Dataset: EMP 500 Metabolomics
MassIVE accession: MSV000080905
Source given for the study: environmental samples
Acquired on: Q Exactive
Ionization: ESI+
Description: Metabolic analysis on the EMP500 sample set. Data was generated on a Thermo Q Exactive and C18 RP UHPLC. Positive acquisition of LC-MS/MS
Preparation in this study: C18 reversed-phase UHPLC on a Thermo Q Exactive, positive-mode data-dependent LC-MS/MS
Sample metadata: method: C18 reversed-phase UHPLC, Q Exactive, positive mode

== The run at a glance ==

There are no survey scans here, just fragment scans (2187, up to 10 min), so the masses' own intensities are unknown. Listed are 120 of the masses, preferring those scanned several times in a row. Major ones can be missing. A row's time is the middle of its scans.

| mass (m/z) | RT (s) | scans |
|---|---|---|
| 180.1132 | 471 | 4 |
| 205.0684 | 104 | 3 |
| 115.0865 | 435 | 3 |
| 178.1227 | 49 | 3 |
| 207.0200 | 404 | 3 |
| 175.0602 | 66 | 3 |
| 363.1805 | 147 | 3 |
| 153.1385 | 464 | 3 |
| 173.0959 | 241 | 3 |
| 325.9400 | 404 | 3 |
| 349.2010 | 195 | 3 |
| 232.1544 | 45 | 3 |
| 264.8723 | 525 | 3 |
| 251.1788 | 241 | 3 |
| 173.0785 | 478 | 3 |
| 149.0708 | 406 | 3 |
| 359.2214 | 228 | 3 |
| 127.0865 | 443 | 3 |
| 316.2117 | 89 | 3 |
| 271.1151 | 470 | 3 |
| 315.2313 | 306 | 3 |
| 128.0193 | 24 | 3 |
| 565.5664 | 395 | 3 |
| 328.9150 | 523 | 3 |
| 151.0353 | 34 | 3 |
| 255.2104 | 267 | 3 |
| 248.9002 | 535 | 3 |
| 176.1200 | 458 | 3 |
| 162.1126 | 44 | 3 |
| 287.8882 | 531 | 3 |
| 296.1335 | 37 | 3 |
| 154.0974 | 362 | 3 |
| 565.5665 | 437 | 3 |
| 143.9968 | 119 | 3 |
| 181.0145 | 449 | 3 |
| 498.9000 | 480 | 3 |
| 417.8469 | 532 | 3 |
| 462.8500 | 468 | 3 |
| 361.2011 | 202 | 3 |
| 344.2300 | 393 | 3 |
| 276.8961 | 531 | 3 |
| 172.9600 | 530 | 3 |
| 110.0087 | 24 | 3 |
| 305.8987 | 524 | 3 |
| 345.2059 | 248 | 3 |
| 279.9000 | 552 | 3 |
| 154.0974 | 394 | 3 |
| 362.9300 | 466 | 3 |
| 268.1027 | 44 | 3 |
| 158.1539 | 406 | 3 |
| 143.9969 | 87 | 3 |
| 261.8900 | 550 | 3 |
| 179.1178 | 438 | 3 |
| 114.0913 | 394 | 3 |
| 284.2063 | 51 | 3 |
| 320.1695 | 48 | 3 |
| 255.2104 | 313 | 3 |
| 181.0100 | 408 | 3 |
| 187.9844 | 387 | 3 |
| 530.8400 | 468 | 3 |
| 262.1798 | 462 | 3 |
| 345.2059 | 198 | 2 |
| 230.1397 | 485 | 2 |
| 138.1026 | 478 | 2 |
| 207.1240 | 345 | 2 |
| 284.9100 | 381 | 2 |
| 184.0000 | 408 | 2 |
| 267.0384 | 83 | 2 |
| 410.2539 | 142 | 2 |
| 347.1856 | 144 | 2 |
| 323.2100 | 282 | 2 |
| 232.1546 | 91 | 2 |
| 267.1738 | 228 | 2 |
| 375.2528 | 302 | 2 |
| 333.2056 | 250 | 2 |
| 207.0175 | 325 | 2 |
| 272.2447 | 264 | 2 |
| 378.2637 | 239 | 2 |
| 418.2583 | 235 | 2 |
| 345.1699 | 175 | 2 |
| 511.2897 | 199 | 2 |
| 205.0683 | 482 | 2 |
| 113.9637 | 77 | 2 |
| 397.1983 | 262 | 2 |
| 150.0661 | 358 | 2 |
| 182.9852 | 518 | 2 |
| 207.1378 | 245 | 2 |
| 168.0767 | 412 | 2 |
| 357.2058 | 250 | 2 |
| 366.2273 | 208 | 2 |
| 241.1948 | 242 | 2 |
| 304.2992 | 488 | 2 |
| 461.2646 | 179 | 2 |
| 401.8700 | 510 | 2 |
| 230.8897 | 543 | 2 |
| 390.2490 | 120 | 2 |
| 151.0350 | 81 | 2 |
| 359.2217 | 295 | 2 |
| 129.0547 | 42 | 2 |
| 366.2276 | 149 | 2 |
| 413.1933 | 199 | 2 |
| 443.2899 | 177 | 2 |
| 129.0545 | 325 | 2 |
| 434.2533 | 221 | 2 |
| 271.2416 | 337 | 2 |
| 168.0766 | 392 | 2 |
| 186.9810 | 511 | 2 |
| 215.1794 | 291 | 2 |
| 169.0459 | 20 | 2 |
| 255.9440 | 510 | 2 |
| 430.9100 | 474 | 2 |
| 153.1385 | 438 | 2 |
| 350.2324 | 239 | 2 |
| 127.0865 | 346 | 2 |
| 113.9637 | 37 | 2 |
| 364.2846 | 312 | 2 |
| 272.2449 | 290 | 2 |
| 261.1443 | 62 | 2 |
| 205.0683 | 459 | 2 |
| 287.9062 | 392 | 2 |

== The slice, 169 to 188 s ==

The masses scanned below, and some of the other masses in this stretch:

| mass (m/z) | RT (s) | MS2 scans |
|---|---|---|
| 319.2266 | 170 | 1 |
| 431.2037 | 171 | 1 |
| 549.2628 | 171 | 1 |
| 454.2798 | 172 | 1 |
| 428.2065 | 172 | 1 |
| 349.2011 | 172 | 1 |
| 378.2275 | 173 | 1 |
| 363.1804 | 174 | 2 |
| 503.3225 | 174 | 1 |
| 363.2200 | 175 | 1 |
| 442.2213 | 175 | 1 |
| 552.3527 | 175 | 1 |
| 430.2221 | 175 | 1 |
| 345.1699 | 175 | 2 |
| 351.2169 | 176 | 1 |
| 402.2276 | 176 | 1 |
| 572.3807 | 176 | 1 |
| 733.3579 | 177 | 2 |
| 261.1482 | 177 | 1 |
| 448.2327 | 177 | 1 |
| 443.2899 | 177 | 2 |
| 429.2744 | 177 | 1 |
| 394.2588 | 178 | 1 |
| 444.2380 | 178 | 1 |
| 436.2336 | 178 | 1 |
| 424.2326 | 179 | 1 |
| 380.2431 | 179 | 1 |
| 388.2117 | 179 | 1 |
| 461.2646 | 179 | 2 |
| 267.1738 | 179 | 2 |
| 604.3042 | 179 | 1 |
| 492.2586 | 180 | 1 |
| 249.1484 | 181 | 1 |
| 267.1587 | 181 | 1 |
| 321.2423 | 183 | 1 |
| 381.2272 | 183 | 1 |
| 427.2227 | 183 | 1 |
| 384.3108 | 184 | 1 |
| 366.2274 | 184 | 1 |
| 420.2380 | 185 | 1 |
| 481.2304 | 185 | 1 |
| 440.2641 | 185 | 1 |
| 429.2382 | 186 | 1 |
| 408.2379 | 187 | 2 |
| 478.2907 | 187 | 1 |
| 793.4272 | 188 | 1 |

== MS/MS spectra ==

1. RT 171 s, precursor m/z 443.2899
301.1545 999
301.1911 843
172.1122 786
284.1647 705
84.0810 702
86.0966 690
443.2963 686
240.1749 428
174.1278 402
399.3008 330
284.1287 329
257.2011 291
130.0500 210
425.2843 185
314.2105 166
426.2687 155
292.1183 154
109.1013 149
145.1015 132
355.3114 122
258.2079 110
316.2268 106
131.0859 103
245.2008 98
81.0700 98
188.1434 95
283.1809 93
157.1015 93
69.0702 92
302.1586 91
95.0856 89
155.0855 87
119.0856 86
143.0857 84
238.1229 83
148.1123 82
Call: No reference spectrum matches. Formula candidates: C26H39N2O4+ 0.35. Neutral losses: CO2 to 399.3008. By mass alone: 174.1278 C12H16N+, 172.1122 C12H14N+, 157.1015 C12H13+, 155.0855 C12H11+, 148.1123 C10H14N+, 145.1015 C11H13+, 143.0857 C11H11+, 131.0859 C10H11+, 130.0500 C5H8NO3+, 119.0856 C9H11+, 109.1013 C8H13+, 95.0856 C7H11+, 86.0966 C5H12N+, 84.0810 C5H10N+, 81.0700 C6H9+, 69.0702 C5H9+.

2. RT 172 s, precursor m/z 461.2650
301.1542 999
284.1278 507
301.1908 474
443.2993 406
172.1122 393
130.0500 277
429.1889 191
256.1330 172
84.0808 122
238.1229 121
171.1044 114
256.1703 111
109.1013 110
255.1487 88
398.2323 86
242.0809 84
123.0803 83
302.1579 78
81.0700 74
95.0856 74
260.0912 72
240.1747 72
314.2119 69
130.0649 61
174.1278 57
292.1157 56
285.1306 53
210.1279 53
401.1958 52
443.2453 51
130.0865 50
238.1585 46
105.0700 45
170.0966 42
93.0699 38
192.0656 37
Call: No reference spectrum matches. Formula candidates: C25H37N2O6+ 0.11. By mass alone: 174.1278 C12H16N+, 172.1122 C12H14N+, 130.0649 C9H8N+, 130.0500 C5H8NO3+, 109.1013 C8H13+, 95.0856 C7H11+, 84.0808 C5H10N+, 81.0700 C6H9+.

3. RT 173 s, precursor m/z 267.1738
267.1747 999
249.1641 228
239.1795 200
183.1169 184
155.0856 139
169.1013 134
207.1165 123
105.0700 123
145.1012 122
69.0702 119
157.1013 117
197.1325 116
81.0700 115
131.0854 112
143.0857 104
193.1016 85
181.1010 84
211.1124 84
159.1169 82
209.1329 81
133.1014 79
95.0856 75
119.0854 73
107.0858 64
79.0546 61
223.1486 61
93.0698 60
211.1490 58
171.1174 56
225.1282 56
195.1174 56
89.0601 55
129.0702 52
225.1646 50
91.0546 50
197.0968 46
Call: Composition C19H23O+; not identified further.
Annotated peaks:
267.1747 = C19H23O+ precursor
249.1641 = C19H21+ loss of H2O
239.1795 = C18H23+ loss of CO
225.1646 = C17H21+ loss of C2H2O
225.1282 = C16H17O+ loss of C3H6
223.1486 = C17H19+ loss of C2H4O
211.1490 = C16H19+ loss of C3H4O
211.1124 = C15H15O+ loss of C4H8
209.1329 = C16H17+ loss of C3H6O
207.1165 = C16H15+ loss of C3H8O
197.1325 = C15H17+ loss of C4H6O
197.0968 = C14H13O+ loss of C5H10
195.1174 = C15H15+ loss of C4H8O
193.1016 = C15H13+ loss of C4H10O
183.1169 = C14H15+ loss of C5H8O
181.1010 = C14H13+ loss of C5H10O
171.1174 = C13H15+ loss of C6H8O
169.1013 = C13H13+ loss of C6H10O
159.1169 = C12H15+ loss of C7H8O
157.1013 = C12H13+ loss of C7H10O
155.0856 = C12H11+ loss of C7H12O
145.1012 = C11H13+ loss of C8H10O
143.0857 = C11H11+ loss of C8H12O
133.1014 = C10H13+ loss of C9H10O
131.0854 = C10H11+ loss of C9H12O
129.0702 = C10H9+ loss of C9H14O
119.0854 = C9H11+ loss of C10H12O
107.0858 = C8H11+ loss of C11H12O
105.0700 = C8H9+ loss of C11H14O
95.0856 = C7H11+ loss of C12H12O
93.0698 = C7H9+ loss of C12H14O
91.0546 = C7H7+ loss of C12H16O
81.0700 = C6H9+ loss of C13H14O
79.0546 = C6H7+ loss of C13H16O
69.0702 = C5H9+ loss of C14H14O

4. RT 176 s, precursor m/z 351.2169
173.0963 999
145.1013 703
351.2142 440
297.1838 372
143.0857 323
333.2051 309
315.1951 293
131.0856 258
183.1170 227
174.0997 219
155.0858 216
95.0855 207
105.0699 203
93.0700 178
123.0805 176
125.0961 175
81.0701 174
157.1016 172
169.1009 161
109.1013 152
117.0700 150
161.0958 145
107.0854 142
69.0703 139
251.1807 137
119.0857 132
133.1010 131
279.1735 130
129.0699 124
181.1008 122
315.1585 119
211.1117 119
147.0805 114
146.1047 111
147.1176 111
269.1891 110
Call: Ion C20H31O5+, likely [M+H]+ of C20H30O5; structure open.
Annotated peaks:
351.2142 = C20H31O5+ precursor
333.2051 = C20H29O4+ loss of H2O
315.1951 = C20H27O3+ loss of 2 H2O
297.1838 = C20H25O2+ loss of 3 H2O
279.1735 = C20H23O+
269.1891 = C19H25O+
251.1807 = C19H23+
183.1170 = C14H15+
181.1008 = C14H13+
173.0963 = C12H13O+ loss of C8H18O4
169.1009 = C13H13+
161.0958 = C11H13O+ loss of C9H18O4
157.1016 = C12H13+ loss of C8H18O5
155.0858 = C12H11+
147.1176 = C11H15+
147.0805 = C10H11O+
145.1013 = C11H13+
143.0857 = C11H11+
133.1010 = C10H13+
131.0856 = C10H11+
129.0699 = C10H9+
125.0961 = C8H13O+
123.0805 = C8H11O+
119.0857 = C9H11+
117.0700 = C9H9+
109.1013 = C8H13+
107.0854 = C8H11+
105.0699 = C8H9+
95.0855 = C7H11+
93.0700 = C7H9+
81.0701 = C6H9+
69.0703 = C5H9+

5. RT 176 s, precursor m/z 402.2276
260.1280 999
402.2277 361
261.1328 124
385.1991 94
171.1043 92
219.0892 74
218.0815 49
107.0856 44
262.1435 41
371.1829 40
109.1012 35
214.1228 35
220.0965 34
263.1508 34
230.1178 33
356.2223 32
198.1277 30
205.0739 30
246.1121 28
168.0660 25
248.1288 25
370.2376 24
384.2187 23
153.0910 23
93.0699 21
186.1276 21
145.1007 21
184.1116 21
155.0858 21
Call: Composition C23H32NO5+; not identified further.
Annotated peaks:
402.2277 = C23H32NO5+ precursor
385.1991 = C23H29O5+ loss of NH3
262.1435 = C15H20NO3+ loss of C8H12O2
260.1280 = C15H18NO3+ loss of C8H14O2
218.0815 = C12H12NO3+ loss of C11H20O2
107.0856 = C8H11+

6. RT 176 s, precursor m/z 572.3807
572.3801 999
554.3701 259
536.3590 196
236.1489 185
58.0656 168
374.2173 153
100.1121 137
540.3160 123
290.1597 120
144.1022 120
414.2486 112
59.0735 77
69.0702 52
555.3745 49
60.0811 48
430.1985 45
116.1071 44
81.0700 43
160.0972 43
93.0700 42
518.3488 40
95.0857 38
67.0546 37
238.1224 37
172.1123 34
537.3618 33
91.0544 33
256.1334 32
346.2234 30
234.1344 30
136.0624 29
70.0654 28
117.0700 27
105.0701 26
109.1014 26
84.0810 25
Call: Best ion formula, uncertain: C30H54NO9+.
Annotated peaks:
572.3801 = C30H54NO9+ precursor
554.3701 = C30H52NO8+ loss of H2O
536.3590 = C30H50NO7+ loss of 2 H2O
518.3488 = C30H48NO6+ loss of 3 H2O
414.2486 = C21H36NO7+ loss of C9H18O2
374.2173 = C18H32NO7+ loss of C12H22O2
346.2234 = C17H32NO6+
290.1597 = C13H24NO6+
256.1334 = C16H18NO2+
238.1224 = C16H16NO+
236.1489 = C10H22NO5+
234.1344 = C10H20NO5+
172.1123 = C12H14N+
160.0972 = C7H14NO3+
144.1022 = C7H14NO2+
117.0700 = C9H9+
116.1071 = C6H14NO+
109.1014 = C8H13+
105.0701 = C8H9+
100.1121 = C6H14N+
95.0857 = C7H11+
93.0700 = C7H9+
91.0544 = C7H7+
84.0810 = C5H10N+
81.0700 = C6H9+
70.0654 = C4H8N+
69.0702 = C5H9+
67.0546 = C5H7+
60.0811 = C3H10N+
58.0656 = C3H8N+

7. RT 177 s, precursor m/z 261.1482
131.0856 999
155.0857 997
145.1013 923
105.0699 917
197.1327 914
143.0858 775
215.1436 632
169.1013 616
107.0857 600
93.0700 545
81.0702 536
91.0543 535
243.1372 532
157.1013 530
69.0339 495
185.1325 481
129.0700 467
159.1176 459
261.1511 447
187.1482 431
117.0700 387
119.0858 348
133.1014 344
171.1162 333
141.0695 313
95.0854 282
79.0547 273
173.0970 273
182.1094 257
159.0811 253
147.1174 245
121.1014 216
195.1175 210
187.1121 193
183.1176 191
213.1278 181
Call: Composition C16H21O3+; not identified further.
Annotated peaks:
261.1511 = C16H21O3+ precursor
243.1372 = C16H19O2+ loss of H2O
215.1436 = C15H19O+ loss of CH2O2
213.1278 = C15H17O+ loss of CH4O2
197.1327 = C15H17+ loss of CH2O2 + H2O
195.1175 = C15H15+
187.1482 = C14H19+ loss of C2H2O3
187.1121 = C13H15O+ loss of C3H6O2
185.1325 = C14H17+ loss of C2H4O3
183.1176 = C14H15+ loss of C2H6O3
182.1094 = C14H14+•
173.0970 = C12H13O+ loss of C4H8O2
171.1162 = C13H15+ loss of C3H6O3
169.1013 = C13H13+ loss of C3H8O3
159.1176 = C12H15+ loss of C4H6O3
159.0811 = C11H11O+ loss of C5H10O2
157.1013 = C12H13+ loss of C4H8O3
155.0857 = C12H11+ loss of C4H10O3
147.1174 = C11H15+ loss of C5H6O3
145.1013 = C11H13+ loss of C5H8O3
143.0858 = C11H11+ loss of C5H10O3
141.0695 = C11H9+ loss of C5H12O3
133.1014 = C10H13+ loss of C6H8O3
131.0856 = C10H11+ loss of C6H10O3
129.0700 = C10H9+ loss of C6H12O3
121.1014 = C9H13+ loss of C7H8O3
119.0858 = C9H11+ loss of C7H10O3
117.0700 = C9H9+ loss of C7H12O3
107.0857 = C8H11+ loss of C8H10O3
105.0699 = C8H9+ loss of C8H12O3
95.0854 = C7H11+ loss of C9H10O3
93.0700 = C7H9+ loss of C9H12O3
91.0543 = C7H7+ loss of C9H14O3
81.0702 = C6H9+ loss of C10H12O3
79.0547 = C6H7+ loss of C10H14O3
69.0339 = C4H5O+ loss of C12H16O2

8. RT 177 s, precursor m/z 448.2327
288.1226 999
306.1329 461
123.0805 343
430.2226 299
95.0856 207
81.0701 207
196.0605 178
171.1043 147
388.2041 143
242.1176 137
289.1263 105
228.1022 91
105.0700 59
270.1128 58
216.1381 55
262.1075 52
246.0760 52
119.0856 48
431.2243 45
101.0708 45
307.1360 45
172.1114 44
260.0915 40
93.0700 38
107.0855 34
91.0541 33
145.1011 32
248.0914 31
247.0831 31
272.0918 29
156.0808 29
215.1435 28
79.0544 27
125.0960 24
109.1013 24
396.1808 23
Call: Ion C24H34NO7+, likely [M+H]+ of C24H33NO7; structure open.
Annotated peaks:
430.2226 = C24H32NO6+ loss of H2O
306.1329 = C16H20NO5+ loss of C8H14O2
288.1226 = C16H18NO4+ loss of C8H16O3
270.1128 = C16H16NO3+ loss of C8H18O4
262.1075 = C14H16NO4+ loss of C10H18O3
246.0760 = C13H12NO4+
242.1176 = C15H16NO2+
228.1022 = C14H14NO2+
216.1381 = C14H18NO+
196.0605 = C9H10NO4+
172.1114 = C12H14N+
171.1043 = C12H13N+•
123.0805 = C8H11O+
119.0856 = C9H11+
105.0700 = C8H9+
95.0856 = C7H11+
81.0701 = C6H9+

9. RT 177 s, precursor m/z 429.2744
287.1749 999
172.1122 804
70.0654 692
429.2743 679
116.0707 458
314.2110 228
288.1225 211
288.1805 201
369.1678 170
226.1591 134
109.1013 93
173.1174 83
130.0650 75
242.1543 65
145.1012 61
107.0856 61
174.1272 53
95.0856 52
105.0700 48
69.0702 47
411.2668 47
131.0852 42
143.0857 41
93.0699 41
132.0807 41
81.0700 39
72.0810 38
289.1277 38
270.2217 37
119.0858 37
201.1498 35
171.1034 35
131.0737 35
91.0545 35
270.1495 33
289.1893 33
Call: Best ion formula, uncertain: C25H37N2O4+.
Annotated peaks:
429.2743 = C25H37N2O4+ precursor
314.2110 = C20H28NO2+ loss of C5H9NO2
288.1225 = C16H18NO4+ loss of C9H19N
287.1749 = C17H23N2O2+ loss of C8H14O2
242.1543 = C16H20NO+ loss of C9H17NO3
226.1591 = C16H20N+
174.1272 = C12H16N+
172.1122 = C12H14N+
145.1012 = C11H13+
143.0857 = C11H11+
132.0807 = C9H10N+
131.0852 = C10H11+
130.0650 = C9H8N+
116.0707 = C5H10NO2+
109.1013 = C8H13+
107.0856 = C8H11+
105.0700 = C8H9+
95.0856 = C7H11+
93.0699 = C7H9+
70.0654 = C4H8N+
69.0702 = C5H9+

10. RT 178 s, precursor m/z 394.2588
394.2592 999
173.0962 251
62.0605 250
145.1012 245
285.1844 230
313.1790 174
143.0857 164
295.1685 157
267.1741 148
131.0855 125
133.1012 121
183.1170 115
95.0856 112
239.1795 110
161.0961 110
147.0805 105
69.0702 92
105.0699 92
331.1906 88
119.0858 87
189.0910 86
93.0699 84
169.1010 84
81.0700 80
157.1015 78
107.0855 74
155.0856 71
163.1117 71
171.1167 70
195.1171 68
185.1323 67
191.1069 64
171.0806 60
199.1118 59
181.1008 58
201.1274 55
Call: Composition C22H36NO5+; not identified further.
Annotated peaks:
394.2592 = C22H36NO5+ precursor
331.1906 = C20H27O4+
313.1790 = C20H25O3+
295.1685 = C20H23O2+
285.1844 = C19H25O2+
267.1741 = C19H23O+
201.1274 = C14H17O+ loss of C8H19NO4
199.1118 = C14H15O+
195.1171 = C15H15+
191.1069 = C12H15O2+
189.0910 = C12H13O2+
185.1323 = C14H17+
183.1170 = C14H15+
181.1008 = C14H13+
173.0962 = C12H13O+
171.1167 = C13H15+
171.0806 = C12H11O+
169.1010 = C13H13+
163.1117 = C11H15O+
161.0961 = C11H13O+
157.1015 = C12H13+
155.0856 = C12H11+
147.0805 = C10H11O+
145.1012 = C11H13+
143.0857 = C11H11+
133.1012 = C10H13+
131.0855 = C10H11+
119.0858 = C9H11+
107.0855 = C8H11+
105.0699 = C8H9+
95.0856 = C7H11+
93.0699 = C7H9+
81.0700 = C6H9+
69.0702 = C5H9+
62.0605 = C2H8NO+

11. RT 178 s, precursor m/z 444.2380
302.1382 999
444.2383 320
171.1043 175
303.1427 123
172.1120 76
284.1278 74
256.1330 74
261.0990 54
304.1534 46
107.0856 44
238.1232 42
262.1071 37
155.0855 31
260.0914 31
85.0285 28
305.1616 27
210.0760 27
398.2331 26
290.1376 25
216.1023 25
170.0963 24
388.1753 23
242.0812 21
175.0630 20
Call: Composition C25H34NO6+; not identified further.
Annotated peaks:
444.2383 = C25H34NO6+ precursor
304.1534 = C17H22NO4+ loss of C8H12O2
302.1382 = C17H20NO4+ loss of C8H14O2
284.1278 = C17H18NO3+ loss of C8H16O3
256.1330 = C16H18NO2+ loss of C9H16O4
238.1232 = C16H16NO+
172.1120 = C12H14N+
171.1043 = C12H13N+•
107.0856 = C8H11+

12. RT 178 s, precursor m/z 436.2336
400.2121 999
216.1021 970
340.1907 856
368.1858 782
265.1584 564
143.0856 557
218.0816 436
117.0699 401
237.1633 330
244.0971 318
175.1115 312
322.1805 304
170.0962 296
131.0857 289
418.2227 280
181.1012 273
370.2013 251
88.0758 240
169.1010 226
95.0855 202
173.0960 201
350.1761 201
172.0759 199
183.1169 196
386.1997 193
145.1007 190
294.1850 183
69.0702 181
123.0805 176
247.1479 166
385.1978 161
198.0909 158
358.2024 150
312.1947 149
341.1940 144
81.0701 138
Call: Best ion formula, uncertain: C23H34NO7+.
Annotated peaks:
418.2227 = C23H32NO6+ loss of H2O
400.2121 = C23H30NO5+ loss of 2 H2O
370.2013 = C22H28NO4+
368.1858 = C22H26NO4+
358.2024 = C21H28NO4+ loss of C2H6O3
350.1761 = C22H24NO3+
340.1907 = C21H26NO3+
322.1805 = C21H24NO2+
312.1947 = C20H26NO2+ loss of C3H8O5
294.1850 = C20H24NO+
244.0971 = C14H14NO3+ loss of C9H20O4
237.1633 = C18H21+ loss of C5H13NO7
218.0816 = C12H12NO3+
216.1021 = C13H14NO2+
198.0909 = C13H12NO+
183.1169 = C14H15+
181.1012 = C14H13+
175.1115 = C12H15O+
173.0960 = C12H13O+
172.0759 = C11H10NO+
170.0962 = C12H12N+
169.1010 = C13H13+
145.1007 = C11H13+
143.0856 = C11H11+
131.0857 = C10H11+
123.0805 = C8H11O+
117.0699 = C9H9+
95.0855 = C7H11+
88.0758 = C4H10NO+
81.0701 = C6H9+
69.0702 = C5H9+

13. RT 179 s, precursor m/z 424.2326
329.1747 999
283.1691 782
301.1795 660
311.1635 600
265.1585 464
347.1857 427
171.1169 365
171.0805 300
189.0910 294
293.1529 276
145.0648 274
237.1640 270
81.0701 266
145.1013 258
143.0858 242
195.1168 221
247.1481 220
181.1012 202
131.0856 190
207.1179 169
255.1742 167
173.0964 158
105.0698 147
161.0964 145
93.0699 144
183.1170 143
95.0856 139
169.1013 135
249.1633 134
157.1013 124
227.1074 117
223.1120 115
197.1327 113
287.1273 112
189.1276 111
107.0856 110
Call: Ion C22H34NO7+, likely [M+NH4]+ of C22H30O7; structure open.
Annotated peaks:
347.1857 = C20H27O5+ loss of C2H7NO2
329.1747 = C20H25O4+
311.1635 = C20H23O3+
301.1795 = C19H25O3+ loss of C3H9NO4
293.1529 = C20H21O2+
283.1691 = C19H23O2+
265.1585 = C19H21O+
255.1742 = C18H23O+ loss of C4H11NO6
249.1633 = C19H21+
247.1481 = C19H19+
227.1074 = C15H15O2+
223.1120 = C16H15O+
207.1179 = C16H15+
197.1327 = C15H17+
195.1168 = C15H15+
189.1276 = C13H17O+
189.0910 = C12H13O2+
183.1170 = C14H15+
181.1012 = C14H13+
173.0964 = C12H13O+
171.1169 = C13H15+
171.0805 = C12H11O+
169.1013 = C13H13+
161.0964 = C11H13O+
157.1013 = C12H13+
145.1013 = C11H13+
145.0648 = C10H9O+
143.0858 = C11H11+
131.0856 = C10H11+
107.0856 = C8H11+
105.0698 = C8H9+
95.0856 = C7H11+
93.0699 = C7H9+
81.0701 = C6H9+

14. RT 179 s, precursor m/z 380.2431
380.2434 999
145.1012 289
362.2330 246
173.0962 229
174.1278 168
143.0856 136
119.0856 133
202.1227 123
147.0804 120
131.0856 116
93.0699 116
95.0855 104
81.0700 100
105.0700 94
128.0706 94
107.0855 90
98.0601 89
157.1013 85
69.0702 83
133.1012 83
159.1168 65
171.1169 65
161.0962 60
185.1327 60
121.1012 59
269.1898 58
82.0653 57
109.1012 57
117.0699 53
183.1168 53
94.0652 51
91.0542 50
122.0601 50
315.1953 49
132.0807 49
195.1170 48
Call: Composition C21H34NO5+; not identified further.
Annotated peaks:
380.2434 = C21H34NO5+ precursor
362.2330 = C21H32NO4+ loss of H2O
315.1953 = C20H27O3+
269.1898 = C19H25O+
202.1227 = C13H16NO+ loss of C8H18O4
195.1170 = C15H15+
185.1327 = C14H17+ loss of C7H17NO5
183.1168 = C14H15+
174.1278 = C12H16N+
173.0962 = C12H13O+
171.1169 = C13H15+
161.0962 = C11H13O+
159.1168 = C12H15+
157.1013 = C12H13+
147.0804 = C10H11O+
145.1012 = C11H13+
143.0856 = C11H11+
133.1012 = C10H13+
132.0807 = C9H10N+
131.0856 = C10H11+
128.0706 = C6H10NO2+
122.0601 = C7H8NO+
121.1012 = C9H13+
119.0856 = C9H11+
117.0699 = C9H9+
109.1012 = C8H13+
107.0855 = C8H11+
105.0700 = C8H9+
98.0601 = C5H8NO+
95.0855 = C7H11+
94.0652 = C6H8N+
93.0699 = C7H9+
91.0542 = C7H7+
82.0653 = C5H8N+
81.0700 = C6H9+
69.0702 = C5H9+

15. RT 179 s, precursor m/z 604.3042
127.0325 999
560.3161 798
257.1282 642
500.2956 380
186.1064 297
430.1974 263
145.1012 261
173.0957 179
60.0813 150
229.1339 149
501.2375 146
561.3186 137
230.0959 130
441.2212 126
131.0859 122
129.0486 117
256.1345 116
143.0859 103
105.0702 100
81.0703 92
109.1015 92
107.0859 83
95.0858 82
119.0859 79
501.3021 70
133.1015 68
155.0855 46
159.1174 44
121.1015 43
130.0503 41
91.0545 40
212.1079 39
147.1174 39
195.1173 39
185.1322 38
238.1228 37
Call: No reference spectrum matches. No formula scored well. Neutral losses: CO2 to 560.3161. By mass alone: 145.1012 C11H13+, 143.0859 C11H11+, 133.1015 C10H13+, 131.0859 C10H11+, 119.0859 C9H11+, 109.1015 C8H13+, 107.0859 C8H11+, 105.0702 C8H9+, 95.0858 C7H11+, 81.0703 C6H9+, 60.0813 C3H10N+.

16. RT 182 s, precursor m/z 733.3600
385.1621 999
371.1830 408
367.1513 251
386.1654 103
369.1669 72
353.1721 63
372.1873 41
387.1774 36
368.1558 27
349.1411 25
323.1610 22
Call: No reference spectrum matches. Formula candidates: C30H57N2O18+ 0.55. Assuming C30H57N2O18+: fragment formulas: 385.1621 C17H25N2O8+, 371.1830 C17H27N2O7+, 369.1669 C17H25N2O7+, 367.1513 C17H23N2O7+, 353.1721 C17H25N2O6+.

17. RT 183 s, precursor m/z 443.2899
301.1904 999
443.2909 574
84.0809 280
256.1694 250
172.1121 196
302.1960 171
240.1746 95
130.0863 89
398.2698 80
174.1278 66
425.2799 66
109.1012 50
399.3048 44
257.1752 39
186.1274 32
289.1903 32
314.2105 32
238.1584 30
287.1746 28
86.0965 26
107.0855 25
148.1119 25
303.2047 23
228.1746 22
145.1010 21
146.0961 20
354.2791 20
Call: Composition C26H39N2O4+; not identified further.
Annotated peaks:
443.2909 = C26H39N2O4+ precursor
425.2799 = C26H37N2O3+ loss of H2O
398.2698 = C25H36NO3+ loss of CH3NO
301.1904 = C18H25N2O2+ loss of C8H14O2
256.1694 = C17H22NO+ loss of C9H17NO3
240.1746 = C17H22N+
174.1278 = C12H16N+
172.1121 = C12H14N+
130.0863 = C6H12NO2+
109.1012 = C8H13+
84.0809 = C5H10N+

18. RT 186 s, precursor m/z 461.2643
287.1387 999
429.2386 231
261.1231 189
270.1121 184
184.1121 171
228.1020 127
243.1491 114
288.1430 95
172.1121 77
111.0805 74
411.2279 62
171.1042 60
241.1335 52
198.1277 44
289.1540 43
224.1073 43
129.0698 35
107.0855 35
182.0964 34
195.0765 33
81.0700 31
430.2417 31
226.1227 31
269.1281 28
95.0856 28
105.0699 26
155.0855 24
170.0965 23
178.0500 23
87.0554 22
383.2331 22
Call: Ion C25H37N2O6+, likely [M+H]+ of C25H36N2O6; structure open.
Annotated peaks:
429.2386 = C24H33N2O5+ loss of CH4O
411.2279 = C24H31N2O4+
289.1540 = C16H21N2O3+ loss of C9H16O3
287.1387 = C16H19N2O3+ loss of C9H18O3
270.1121 = C16H16NO3+ loss of C9H21NO3
261.1231 = C14H17N2O3+
243.1491 = C15H19N2O+
241.1335 = C15H17N2O+
228.1020 = C14H14NO2+
224.1073 = C15H14NO+
198.1277 = C14H16N+
184.1121 = C13H14N+
172.1121 = C12H14N+
111.0805 = C7H11O+

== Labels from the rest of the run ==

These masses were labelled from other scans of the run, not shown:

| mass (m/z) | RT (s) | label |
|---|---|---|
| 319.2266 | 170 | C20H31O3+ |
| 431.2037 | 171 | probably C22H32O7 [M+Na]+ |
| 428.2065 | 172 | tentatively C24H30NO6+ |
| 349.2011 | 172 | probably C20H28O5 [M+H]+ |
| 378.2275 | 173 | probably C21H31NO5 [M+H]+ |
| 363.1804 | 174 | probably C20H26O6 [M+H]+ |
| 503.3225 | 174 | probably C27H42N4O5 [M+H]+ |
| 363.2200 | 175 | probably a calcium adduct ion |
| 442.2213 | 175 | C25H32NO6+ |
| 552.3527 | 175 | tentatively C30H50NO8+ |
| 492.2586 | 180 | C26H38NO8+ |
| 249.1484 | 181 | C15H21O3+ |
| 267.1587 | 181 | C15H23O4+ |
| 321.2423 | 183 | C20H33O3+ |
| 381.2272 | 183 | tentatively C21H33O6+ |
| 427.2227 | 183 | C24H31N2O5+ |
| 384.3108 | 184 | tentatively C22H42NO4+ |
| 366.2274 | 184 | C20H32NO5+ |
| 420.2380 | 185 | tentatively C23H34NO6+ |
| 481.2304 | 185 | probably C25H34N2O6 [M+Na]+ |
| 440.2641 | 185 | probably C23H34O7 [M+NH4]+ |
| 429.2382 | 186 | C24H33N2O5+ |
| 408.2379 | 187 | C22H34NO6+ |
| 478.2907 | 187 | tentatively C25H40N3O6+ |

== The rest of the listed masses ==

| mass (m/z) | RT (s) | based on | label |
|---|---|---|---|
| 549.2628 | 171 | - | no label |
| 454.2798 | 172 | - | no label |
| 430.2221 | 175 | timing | probably [M+H-H2O]+ of the molecule that gives 448.2327 (C24H33NO7) |
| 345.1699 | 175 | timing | probably [M+H-H2O]+ of the molecule that gives 363.1804 (C20H26O6) |
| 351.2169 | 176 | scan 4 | probably C20H30O5 [M+H]+ |
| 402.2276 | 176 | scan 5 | C23H32NO5+ |
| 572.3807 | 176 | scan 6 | tentatively C30H54NO9+ |
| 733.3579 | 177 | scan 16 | no label |
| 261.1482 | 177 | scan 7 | C16H21O3+ |
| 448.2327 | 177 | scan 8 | probably C24H33NO7 [M+H]+ |
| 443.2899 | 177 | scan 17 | C26H39N2O4+ |
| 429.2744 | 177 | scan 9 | tentatively C25H37N2O4+ |
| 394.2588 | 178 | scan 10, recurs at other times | C22H36NO5+ (perhaps background, or a peak's tail) |
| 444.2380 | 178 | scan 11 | C25H34NO6+ |
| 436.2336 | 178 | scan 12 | tentatively C23H34NO7+ |
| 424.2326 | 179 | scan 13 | probably C22H30O7 [M+NH4]+ |
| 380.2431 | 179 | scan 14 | C21H34NO5+ |
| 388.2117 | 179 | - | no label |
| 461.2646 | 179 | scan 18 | probably C25H36N2O6 [M+H]+ |
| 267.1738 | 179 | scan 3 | C19H23O+ |
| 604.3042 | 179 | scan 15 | no label |
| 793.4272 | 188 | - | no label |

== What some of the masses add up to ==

- At 174 s, 2 masses probably come from one molecule, C20H26O6: 363.1804 [M+H]+ and 345.1699 [M+H-H2O]+.
- At 177 s, 2 masses probably come from one molecule, C24H33NO7: 448.2327 [M+H]+ and 430.2221 [M+H-H2O]+.